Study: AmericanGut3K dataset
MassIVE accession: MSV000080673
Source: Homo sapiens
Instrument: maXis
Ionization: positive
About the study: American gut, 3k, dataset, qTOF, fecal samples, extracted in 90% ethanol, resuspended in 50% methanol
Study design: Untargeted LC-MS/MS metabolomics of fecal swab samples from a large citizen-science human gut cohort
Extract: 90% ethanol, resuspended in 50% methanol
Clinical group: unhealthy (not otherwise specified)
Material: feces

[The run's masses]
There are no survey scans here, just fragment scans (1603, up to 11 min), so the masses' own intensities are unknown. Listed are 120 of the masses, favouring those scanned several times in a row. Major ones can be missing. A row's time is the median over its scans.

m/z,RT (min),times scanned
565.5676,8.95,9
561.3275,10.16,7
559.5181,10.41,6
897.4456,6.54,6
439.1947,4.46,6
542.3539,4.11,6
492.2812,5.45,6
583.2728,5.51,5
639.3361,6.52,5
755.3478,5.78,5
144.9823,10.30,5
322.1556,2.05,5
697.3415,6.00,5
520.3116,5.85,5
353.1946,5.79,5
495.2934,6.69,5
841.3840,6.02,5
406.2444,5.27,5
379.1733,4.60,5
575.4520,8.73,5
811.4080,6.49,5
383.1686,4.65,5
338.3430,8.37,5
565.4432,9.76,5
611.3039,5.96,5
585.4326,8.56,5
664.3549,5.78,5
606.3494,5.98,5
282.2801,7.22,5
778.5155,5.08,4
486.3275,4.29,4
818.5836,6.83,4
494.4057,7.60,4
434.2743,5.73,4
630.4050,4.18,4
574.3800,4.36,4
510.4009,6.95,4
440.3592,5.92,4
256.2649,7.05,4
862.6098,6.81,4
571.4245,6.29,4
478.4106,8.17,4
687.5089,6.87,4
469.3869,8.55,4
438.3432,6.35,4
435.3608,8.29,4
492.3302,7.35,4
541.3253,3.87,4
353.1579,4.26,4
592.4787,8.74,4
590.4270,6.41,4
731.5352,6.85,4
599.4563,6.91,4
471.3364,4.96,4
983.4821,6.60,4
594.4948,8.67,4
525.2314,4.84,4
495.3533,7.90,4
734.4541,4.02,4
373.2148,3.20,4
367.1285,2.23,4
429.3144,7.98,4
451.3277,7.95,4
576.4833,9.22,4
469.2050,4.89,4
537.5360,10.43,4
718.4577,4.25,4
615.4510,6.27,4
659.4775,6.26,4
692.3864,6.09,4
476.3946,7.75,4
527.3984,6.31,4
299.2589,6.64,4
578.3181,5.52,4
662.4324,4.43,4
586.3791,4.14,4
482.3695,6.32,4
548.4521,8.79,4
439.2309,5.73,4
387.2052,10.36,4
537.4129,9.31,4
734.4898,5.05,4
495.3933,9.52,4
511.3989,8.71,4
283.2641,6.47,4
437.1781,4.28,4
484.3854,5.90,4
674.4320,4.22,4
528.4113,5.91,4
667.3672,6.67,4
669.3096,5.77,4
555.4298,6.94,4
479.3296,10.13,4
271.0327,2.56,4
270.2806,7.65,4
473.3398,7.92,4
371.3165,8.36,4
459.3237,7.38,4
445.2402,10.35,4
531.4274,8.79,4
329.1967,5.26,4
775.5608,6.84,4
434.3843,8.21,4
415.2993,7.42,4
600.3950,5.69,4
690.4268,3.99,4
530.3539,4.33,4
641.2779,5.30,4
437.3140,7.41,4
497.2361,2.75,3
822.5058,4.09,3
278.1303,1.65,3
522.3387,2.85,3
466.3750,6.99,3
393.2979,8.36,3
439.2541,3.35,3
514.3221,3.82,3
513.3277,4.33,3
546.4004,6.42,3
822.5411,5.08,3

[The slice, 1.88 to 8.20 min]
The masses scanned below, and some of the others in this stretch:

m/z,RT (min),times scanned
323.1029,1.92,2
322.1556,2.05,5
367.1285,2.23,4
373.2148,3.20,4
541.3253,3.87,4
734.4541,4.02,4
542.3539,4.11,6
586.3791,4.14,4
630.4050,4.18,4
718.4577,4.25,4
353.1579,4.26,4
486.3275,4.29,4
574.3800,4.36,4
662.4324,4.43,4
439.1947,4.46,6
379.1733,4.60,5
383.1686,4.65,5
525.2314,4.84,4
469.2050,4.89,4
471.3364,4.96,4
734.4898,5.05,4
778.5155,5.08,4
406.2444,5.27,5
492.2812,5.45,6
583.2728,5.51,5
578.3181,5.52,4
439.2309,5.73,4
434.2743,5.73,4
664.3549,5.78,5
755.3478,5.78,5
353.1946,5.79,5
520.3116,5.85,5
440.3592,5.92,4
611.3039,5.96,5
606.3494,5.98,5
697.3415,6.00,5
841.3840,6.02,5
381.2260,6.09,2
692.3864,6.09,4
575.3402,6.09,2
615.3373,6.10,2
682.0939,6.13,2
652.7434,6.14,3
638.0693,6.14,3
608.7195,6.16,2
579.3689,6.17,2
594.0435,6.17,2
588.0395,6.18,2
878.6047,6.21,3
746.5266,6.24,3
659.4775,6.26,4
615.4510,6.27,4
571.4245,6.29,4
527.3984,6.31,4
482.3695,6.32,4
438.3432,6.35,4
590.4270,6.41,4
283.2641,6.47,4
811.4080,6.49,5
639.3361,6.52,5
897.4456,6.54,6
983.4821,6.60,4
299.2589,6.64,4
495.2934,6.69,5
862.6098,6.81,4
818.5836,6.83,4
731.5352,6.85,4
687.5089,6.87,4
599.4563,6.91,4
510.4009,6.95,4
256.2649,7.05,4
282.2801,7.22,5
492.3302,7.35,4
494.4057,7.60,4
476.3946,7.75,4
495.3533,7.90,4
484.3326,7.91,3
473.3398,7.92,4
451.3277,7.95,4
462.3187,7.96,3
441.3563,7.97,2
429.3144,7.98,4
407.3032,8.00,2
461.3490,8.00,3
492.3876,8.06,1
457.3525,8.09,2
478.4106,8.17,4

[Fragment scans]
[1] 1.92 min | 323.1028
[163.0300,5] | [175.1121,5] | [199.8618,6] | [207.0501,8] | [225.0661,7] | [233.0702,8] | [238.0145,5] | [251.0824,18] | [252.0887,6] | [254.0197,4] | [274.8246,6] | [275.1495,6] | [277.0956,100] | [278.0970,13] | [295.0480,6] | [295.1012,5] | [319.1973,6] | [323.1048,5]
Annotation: Ion C18H15N2O4+, likely [M+H]+ of C18H14N2O4; structure open. This scan alone may not settle the call. Confidence 0.77.
Fragment ions: 323.1048: C18H15N2O4+ precursor; 277.0956: C17H13N2O2+ (CH2O2 lost); 251.0824: C15H11N2O2+ (C3H4O2 lost); 233.0702: C15H9N2O+ (C3H6O3 lost); 225.0661: C13H9N2O2+ (C5H6O2 lost)

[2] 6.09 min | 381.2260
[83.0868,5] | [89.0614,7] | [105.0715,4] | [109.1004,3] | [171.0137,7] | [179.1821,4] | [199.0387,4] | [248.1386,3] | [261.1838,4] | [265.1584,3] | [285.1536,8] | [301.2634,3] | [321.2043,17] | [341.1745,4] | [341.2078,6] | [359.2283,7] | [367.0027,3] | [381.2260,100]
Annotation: Best ion formula, uncertain: C19H34NaO6+. This scan alone may not settle the call.

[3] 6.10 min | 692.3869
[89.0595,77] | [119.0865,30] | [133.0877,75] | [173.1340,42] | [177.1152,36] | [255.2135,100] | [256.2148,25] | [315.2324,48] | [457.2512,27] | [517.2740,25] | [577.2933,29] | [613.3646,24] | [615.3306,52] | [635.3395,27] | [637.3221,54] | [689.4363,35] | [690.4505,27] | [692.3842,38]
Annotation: Best ion formula, uncertain: C33H58NO14+. This scan alone may not settle the call.

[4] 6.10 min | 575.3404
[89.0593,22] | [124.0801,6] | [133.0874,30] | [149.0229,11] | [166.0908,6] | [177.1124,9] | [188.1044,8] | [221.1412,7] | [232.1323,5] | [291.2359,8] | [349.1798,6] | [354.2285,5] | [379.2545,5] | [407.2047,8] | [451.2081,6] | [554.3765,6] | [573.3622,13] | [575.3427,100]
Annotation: Best ion formula, uncertain: C29H51O11+. This scan alone may not settle the call.

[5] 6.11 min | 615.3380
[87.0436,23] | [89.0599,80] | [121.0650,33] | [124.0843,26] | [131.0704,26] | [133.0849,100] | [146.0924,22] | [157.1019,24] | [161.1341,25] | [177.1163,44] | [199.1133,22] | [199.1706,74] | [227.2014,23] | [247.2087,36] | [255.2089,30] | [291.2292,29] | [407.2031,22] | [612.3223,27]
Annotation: Best ion formula, uncertain: C31H51O12+. This scan alone may not settle the call.

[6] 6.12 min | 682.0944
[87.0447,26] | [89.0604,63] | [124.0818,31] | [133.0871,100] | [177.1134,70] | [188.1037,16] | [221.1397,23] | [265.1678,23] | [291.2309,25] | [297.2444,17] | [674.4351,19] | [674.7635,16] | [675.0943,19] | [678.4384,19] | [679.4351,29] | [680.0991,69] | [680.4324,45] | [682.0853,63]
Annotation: Low-mass fragments fit 89.0604 C4H9O2+, 87.0447 C4H7O2+. Commonly read as 89.0604 (polyethylene glycol unit), though other structures fit.

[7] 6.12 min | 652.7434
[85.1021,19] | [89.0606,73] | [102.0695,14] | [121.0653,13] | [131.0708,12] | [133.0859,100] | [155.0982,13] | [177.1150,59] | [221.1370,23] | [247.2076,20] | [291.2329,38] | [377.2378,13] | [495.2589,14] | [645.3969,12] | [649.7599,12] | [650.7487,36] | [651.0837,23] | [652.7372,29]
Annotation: Low-mass fragments fit 131.0708 C6H11O3+, 121.0653 C8H9O+.

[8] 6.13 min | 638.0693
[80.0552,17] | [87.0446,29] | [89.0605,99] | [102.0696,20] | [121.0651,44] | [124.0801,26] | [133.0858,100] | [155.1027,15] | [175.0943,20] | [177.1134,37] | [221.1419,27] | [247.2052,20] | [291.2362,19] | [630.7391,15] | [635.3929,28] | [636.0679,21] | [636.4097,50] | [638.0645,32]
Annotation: Low-mass fragments fit 121.0651 C8H9O+, 89.0605 C4H9O2+, 87.0446 C4H7O2+. Commonly read as 89.0605 (polyethylene glycol unit), though other structures fit.

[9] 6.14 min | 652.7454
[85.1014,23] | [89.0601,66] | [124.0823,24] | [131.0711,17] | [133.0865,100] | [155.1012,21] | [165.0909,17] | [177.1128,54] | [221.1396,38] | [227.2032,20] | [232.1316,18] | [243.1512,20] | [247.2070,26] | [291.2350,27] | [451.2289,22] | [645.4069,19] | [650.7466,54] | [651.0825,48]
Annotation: Low-mass fragments fit 89.0601 C4H9O2+, 85.1014 C6H13+. Commonly read as 89.0601 (polyethylene glycol unit), though other structures fit.

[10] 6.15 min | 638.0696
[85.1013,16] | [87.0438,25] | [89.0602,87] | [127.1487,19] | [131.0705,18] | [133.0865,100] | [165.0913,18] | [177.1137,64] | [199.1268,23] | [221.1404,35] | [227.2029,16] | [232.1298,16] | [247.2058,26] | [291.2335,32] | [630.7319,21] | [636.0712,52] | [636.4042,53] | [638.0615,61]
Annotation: Low-mass fragments fit 131.0705 C6H11O3+, 127.1487 C9H19+, 89.0602 C4H9O2+, 87.0438 C4H7O2+, 85.1013 C6H13+. Commonly read as 89.0602 (polyethylene glycol unit), though other structures fit.

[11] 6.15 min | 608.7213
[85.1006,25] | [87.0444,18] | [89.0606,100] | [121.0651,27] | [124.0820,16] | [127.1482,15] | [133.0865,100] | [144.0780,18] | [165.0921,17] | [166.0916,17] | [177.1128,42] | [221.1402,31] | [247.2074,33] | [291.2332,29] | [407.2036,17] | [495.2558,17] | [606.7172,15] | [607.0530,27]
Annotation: Low-mass fragments fit 127.1482 C9H19+, 121.0651 C8H9O+, 87.0444 C4H7O2+, 85.1006 C6H13+.

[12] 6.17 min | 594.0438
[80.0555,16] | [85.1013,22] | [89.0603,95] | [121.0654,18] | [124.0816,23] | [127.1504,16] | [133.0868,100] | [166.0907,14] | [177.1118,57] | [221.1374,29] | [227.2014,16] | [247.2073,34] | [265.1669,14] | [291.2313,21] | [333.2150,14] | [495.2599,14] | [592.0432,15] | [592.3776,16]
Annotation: Low-mass fragments fit 121.0654 C8H9O+, 89.0603 C4H9O2+, 85.1013 C6H13+. Commonly read as 89.0603 (polyethylene glycol unit), though other structures fit.

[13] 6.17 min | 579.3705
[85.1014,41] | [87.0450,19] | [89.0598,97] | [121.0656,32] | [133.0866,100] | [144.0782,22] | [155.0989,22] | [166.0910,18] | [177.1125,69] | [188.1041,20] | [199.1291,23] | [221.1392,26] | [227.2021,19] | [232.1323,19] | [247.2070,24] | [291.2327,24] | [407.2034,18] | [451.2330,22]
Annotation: Low-mass fragments fit 89.0598 C4H9O2+, 85.1014 C6H13+. Commonly read as 89.0598 (polyethylene glycol unit), though other structures fit.

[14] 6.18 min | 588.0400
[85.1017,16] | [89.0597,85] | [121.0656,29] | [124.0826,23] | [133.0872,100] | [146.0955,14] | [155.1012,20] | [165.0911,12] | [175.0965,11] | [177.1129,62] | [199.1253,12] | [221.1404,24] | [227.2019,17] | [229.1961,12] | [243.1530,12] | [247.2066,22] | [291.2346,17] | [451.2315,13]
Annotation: Low-mass fragments fit 146.0955 C10H12N+, 121.0656 C8H9O+, 89.0597 C4H9O2+, 85.1017 C6H13+. Commonly read as 89.0597 (polyethylene glycol unit), though other structures fit.

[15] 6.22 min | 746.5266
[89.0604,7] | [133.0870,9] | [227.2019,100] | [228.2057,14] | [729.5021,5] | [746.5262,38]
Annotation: Best ion formula, uncertain: C36H76NO14+. This scan alone may not settle the call.

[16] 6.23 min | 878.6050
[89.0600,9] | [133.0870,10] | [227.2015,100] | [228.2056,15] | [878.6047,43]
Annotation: [M+NH4]+ of C42H84O17; probably CCCCCCCCCCCC(=O)OCCOCCOCCOCCOCCOCCOCCOCCOCCOCCOCCOCCOCCOCCOCCO or a near isomer. Confidence 0.76. Likely class: Fatty Acyls.
Fragment ions: 878.6047: C42H88NO17+ precursor; 227.2015: C14H27O2+; 89.0600: C4H9O2+

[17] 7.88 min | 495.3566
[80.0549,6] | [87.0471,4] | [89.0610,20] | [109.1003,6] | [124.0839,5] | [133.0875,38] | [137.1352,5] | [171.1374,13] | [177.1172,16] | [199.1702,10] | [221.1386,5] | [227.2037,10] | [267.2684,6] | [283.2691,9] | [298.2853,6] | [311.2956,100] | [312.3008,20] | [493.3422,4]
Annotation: Best ion formula, uncertain: C24H52N2O6P+. This scan alone may not settle the call. Confidence 0.80.
Fragment ions: 311.2956: C20H39O2+; 267.2684: C18H35O+; 171.1374: C10H19O2+; 109.1003: C8H13+

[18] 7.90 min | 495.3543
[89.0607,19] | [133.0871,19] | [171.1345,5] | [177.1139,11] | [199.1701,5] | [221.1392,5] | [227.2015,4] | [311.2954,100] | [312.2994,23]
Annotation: Best ion formula, uncertain: C24H52N2O6P+. This scan alone may not settle the call. Confidence 0.79.
Fragment ions: 311.2954: C20H39O2+; 227.2015: C14H27O2+; 199.1701: C12H23O2+

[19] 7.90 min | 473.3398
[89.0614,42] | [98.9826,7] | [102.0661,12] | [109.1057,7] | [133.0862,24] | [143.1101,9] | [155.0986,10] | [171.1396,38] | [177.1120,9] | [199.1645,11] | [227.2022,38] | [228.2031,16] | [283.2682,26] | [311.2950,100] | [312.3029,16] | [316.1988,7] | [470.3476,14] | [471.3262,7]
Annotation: Best ion formula, uncertain: C28H45N2O4+. This scan alone may not settle the call.

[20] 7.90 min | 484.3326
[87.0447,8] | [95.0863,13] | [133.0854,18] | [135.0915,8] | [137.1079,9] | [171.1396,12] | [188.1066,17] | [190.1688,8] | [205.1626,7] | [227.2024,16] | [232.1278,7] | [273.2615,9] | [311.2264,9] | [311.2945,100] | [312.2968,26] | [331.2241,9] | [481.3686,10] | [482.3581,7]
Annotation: Low-mass fragments fit 137.1079 C8H13N2+, 135.0915 C8H11N2+, 95.0863 C7H11+, 87.0447 C4H7O2+.

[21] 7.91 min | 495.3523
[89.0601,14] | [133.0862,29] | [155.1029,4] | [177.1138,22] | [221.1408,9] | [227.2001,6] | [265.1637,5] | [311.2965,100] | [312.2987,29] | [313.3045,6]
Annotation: Best ion formula, uncertain: C24H52N2O6P+. This scan alone may not settle the call.

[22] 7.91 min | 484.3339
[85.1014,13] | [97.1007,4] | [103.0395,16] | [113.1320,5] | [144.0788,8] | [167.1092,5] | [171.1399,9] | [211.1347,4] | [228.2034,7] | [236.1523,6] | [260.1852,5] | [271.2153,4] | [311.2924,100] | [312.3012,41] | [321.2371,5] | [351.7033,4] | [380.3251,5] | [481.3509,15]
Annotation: Low-mass fragments fit 103.0395 C4H7O3+, 85.1014 C6H13+.

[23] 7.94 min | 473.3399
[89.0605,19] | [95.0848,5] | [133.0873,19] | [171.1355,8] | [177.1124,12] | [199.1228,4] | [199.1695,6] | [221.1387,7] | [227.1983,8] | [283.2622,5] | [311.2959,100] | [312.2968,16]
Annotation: Best ion formula, uncertain: C28H45N2O4+. This scan alone may not settle the call.

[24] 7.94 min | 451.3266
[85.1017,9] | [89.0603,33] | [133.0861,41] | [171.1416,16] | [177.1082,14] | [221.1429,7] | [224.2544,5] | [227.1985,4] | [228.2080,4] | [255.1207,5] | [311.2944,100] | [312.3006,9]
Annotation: Candidate ion formulas, none certain: C23H47O8+, score 0.42. Low-mass fragments fit 89.0603 C4H9O2+, 85.1017 C6H13+. Commonly read as 89.0603 (polyethylene glycol unit), though other structures fit.

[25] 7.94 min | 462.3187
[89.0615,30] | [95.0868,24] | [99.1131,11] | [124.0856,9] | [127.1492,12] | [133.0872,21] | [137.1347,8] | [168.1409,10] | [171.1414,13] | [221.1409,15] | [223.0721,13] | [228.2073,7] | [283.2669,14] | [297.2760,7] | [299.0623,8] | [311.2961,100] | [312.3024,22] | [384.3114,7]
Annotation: Best ion formula, uncertain: C27H44NO5+. This scan alone may not settle the call.

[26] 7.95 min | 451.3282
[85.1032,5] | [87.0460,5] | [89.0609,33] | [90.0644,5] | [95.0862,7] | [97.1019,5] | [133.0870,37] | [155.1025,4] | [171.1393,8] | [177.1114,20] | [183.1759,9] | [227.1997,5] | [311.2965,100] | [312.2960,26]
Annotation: Low-mass fragments fit 97.1019 C7H13+, 95.0862 C7H11+.

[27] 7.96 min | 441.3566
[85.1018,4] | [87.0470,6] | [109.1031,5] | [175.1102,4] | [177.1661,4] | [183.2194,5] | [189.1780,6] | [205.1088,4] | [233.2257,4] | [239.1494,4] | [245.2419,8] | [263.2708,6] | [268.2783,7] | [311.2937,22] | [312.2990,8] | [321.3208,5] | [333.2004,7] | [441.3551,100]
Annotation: Best ion formula, uncertain: C26H49O5+. This scan alone may not settle the call.

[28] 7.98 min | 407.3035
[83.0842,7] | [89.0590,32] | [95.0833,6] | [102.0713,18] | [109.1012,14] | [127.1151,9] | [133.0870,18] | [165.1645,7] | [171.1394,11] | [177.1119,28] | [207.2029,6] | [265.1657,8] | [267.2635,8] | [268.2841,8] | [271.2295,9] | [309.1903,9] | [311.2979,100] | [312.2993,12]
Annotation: Low-mass fragments fit 165.1645 C12H21+, 109.1012 C8H13+, 89.0590 C4H9O2+. Commonly read as 89.0590 (polyethylene glycol unit), though other structures fit.

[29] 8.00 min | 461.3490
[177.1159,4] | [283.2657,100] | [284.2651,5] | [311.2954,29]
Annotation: Best ion formula, uncertain: C25H49O7+. This scan alone may not settle the call.

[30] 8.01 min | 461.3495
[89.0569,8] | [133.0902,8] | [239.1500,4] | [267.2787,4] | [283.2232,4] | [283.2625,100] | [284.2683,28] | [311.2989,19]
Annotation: Best ion formula, uncertain: C25H49O7+. This scan alone may not settle the call. Confidence 0.71.
Fragment ions: 283.2625: C18H35O2+; 239.1500: C10H23O6+

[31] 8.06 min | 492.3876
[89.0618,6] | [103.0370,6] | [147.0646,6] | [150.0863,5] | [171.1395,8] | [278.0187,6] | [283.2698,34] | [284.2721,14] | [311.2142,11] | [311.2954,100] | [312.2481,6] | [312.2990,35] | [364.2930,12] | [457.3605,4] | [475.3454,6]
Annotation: [M+NH4]+ of C26H50O7; probably 2-[2-[2-(2-octadecanoyloxyethoxy)ethoxy]ethoxy]acetic acid, CCCCCCCCCCCCCCCCCC(=O)OCCOCCOCCOCC(=O)O or a near isomer. This scan alone may not settle the call. Confidence 0.72.
Fragment ions: 311.2954: C20H39O2+; 147.0646: C6H11O4+

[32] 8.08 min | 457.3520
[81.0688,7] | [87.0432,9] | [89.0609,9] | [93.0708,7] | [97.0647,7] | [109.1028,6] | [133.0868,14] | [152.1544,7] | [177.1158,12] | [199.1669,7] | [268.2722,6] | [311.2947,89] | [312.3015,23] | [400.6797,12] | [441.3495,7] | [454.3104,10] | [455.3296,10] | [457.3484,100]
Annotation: Elutes with scan 31, and together they fit one molecule, C26H50O7, as [M+NH4]+ there and [M+H-H2O]+ here. The ion is then C26H49O6+.
Fragment ions: 457.3484: C26H49O6+ precursor; 311.2947: C20H39O2+; 97.0647: C6H9O+; 87.0432: C4H7O2+; 81.0688: C6H9+

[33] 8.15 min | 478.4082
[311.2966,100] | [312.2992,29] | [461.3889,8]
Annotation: Composition C26H56NO6+; not identified further. Much of the strong signal is not assigned to this ion.

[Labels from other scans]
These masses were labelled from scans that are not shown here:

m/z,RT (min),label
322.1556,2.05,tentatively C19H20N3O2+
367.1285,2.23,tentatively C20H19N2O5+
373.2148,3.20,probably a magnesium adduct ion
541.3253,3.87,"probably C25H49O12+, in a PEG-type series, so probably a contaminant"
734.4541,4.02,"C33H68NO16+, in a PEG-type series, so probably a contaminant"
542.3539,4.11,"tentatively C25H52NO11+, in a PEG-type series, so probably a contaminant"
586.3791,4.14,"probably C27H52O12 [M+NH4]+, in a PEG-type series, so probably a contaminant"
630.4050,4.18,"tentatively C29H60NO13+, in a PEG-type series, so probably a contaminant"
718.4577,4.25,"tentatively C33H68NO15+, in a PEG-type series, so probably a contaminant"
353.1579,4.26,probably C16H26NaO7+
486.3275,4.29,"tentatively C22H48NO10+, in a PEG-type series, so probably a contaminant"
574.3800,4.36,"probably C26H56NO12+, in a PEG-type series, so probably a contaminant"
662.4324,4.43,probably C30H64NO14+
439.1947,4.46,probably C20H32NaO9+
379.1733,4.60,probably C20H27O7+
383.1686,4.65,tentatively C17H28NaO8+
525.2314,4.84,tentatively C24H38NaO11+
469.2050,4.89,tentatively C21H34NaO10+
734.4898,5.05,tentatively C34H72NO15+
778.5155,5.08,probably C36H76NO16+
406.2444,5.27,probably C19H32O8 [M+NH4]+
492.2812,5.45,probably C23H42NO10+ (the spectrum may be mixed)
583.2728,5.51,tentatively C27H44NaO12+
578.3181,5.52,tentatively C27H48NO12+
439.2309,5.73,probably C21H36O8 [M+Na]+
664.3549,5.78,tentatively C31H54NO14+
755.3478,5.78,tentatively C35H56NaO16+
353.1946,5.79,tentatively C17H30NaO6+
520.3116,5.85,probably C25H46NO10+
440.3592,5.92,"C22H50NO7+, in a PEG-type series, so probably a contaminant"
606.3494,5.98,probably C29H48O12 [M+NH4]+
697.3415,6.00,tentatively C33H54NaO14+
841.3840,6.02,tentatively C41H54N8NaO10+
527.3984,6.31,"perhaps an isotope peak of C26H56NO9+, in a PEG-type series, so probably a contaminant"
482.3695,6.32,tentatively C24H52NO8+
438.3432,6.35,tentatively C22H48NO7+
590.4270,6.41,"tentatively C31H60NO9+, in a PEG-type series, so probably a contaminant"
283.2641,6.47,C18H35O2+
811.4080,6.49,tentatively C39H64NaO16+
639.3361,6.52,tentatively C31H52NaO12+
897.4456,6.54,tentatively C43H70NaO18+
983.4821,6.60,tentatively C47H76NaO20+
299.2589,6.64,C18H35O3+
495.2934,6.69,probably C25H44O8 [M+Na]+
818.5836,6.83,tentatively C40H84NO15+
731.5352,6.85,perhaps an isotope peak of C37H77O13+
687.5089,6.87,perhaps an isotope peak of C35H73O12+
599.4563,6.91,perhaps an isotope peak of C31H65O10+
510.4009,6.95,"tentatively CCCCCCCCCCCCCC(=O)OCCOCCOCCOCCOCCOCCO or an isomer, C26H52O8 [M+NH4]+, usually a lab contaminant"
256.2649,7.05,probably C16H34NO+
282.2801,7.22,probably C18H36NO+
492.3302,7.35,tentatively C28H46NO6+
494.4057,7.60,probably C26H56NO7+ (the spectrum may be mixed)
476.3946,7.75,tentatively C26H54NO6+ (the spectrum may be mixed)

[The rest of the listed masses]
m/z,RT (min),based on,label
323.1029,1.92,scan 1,probably C18H14N2O4 [M+H]+
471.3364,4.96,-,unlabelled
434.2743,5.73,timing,probably [M+NH4]+ of the molecule that gives 439.2309 (C21H36O8)
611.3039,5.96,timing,probably [M+Na]+ of the molecule that gives 606.3494 (C29H48O12)
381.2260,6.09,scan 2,tentatively C19H34NaO6+
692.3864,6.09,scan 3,tentatively C33H58NO14+
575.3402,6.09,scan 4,tentatively C29H51O11+
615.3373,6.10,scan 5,tentatively C31H51O12+
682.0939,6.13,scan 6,unlabelled
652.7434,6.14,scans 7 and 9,unlabelled
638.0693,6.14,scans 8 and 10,unlabelled
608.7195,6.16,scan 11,unlabelled
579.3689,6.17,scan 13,unlabelled
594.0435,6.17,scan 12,unlabelled
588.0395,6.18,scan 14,unlabelled
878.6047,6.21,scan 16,"likely CCCCCCCCCCCC(=O)OCCOCCOCCOCCOCCOCCOCCOCCOCCOCCOCCOCCOCCOCCOCCO or an isomer, C42H84O17 [M+NH4]+, usually a lab contaminant"
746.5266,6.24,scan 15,tentatively C36H76NO14+
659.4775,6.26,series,"probably a PEG-type polymer or detergent, one of a series with steps of C2H4O"
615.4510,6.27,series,"probably a PEG-type polymer or detergent, one of a series with steps of C2H4O"
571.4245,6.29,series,"probably a PEG-type polymer or detergent, one of a series with steps of C2H4O"
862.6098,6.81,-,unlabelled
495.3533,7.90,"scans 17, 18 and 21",tentatively C24H52N2O6P+
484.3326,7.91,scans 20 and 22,unlabelled
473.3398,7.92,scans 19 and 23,tentatively C28H45N2O4+
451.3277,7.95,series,"probably a PEG-type polymer or detergent, one of a series with steps of C2H4O"
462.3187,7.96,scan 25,tentatively C27H44NO5+
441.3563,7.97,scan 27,tentatively C26H49O5+
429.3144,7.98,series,"probably a PEG-type polymer or detergent, one of a series with steps of C2H4O"
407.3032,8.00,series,"probably a PEG-type polymer or detergent, one of a series with steps of C2H4O"
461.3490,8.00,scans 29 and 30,tentatively C25H49O7+
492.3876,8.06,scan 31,"likely 2-[2-[2-(2-octadecanoyloxyethoxy)ethoxy]ethoxy]acetic acid or an isomer, C26H50O7 [M+NH4]+, usually a lab contaminant"
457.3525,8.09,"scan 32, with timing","probably [M+H-H2O]+ of the molecule that gives 492.3876 (C26H50O7), usually a lab contaminant"
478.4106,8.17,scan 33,probably C26H56NO6+ (the spectrum may be mixed)

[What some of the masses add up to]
- At 5.73 min, 2 masses probably come from one molecule, C21H36O8: 439.2309 [M+Na]+ and 434.2743 [M+NH4]+.
- At 5.98 min, 2 masses probably come from one molecule, C29H48O12: 606.3494 [M+NH4]+ and 611.3039 [M+Na]+.
- At 8.06 min, 2 masses probably come from one molecule, likely 2-[2-[2-(2-octadecanoyloxyethoxy)ethoxy]ethoxy]acetic acid or an isomer (C26H50O7), usually a lab contaminant: 492.3876 [M+NH4]+ and 457.3525 [M+H-H2O]+.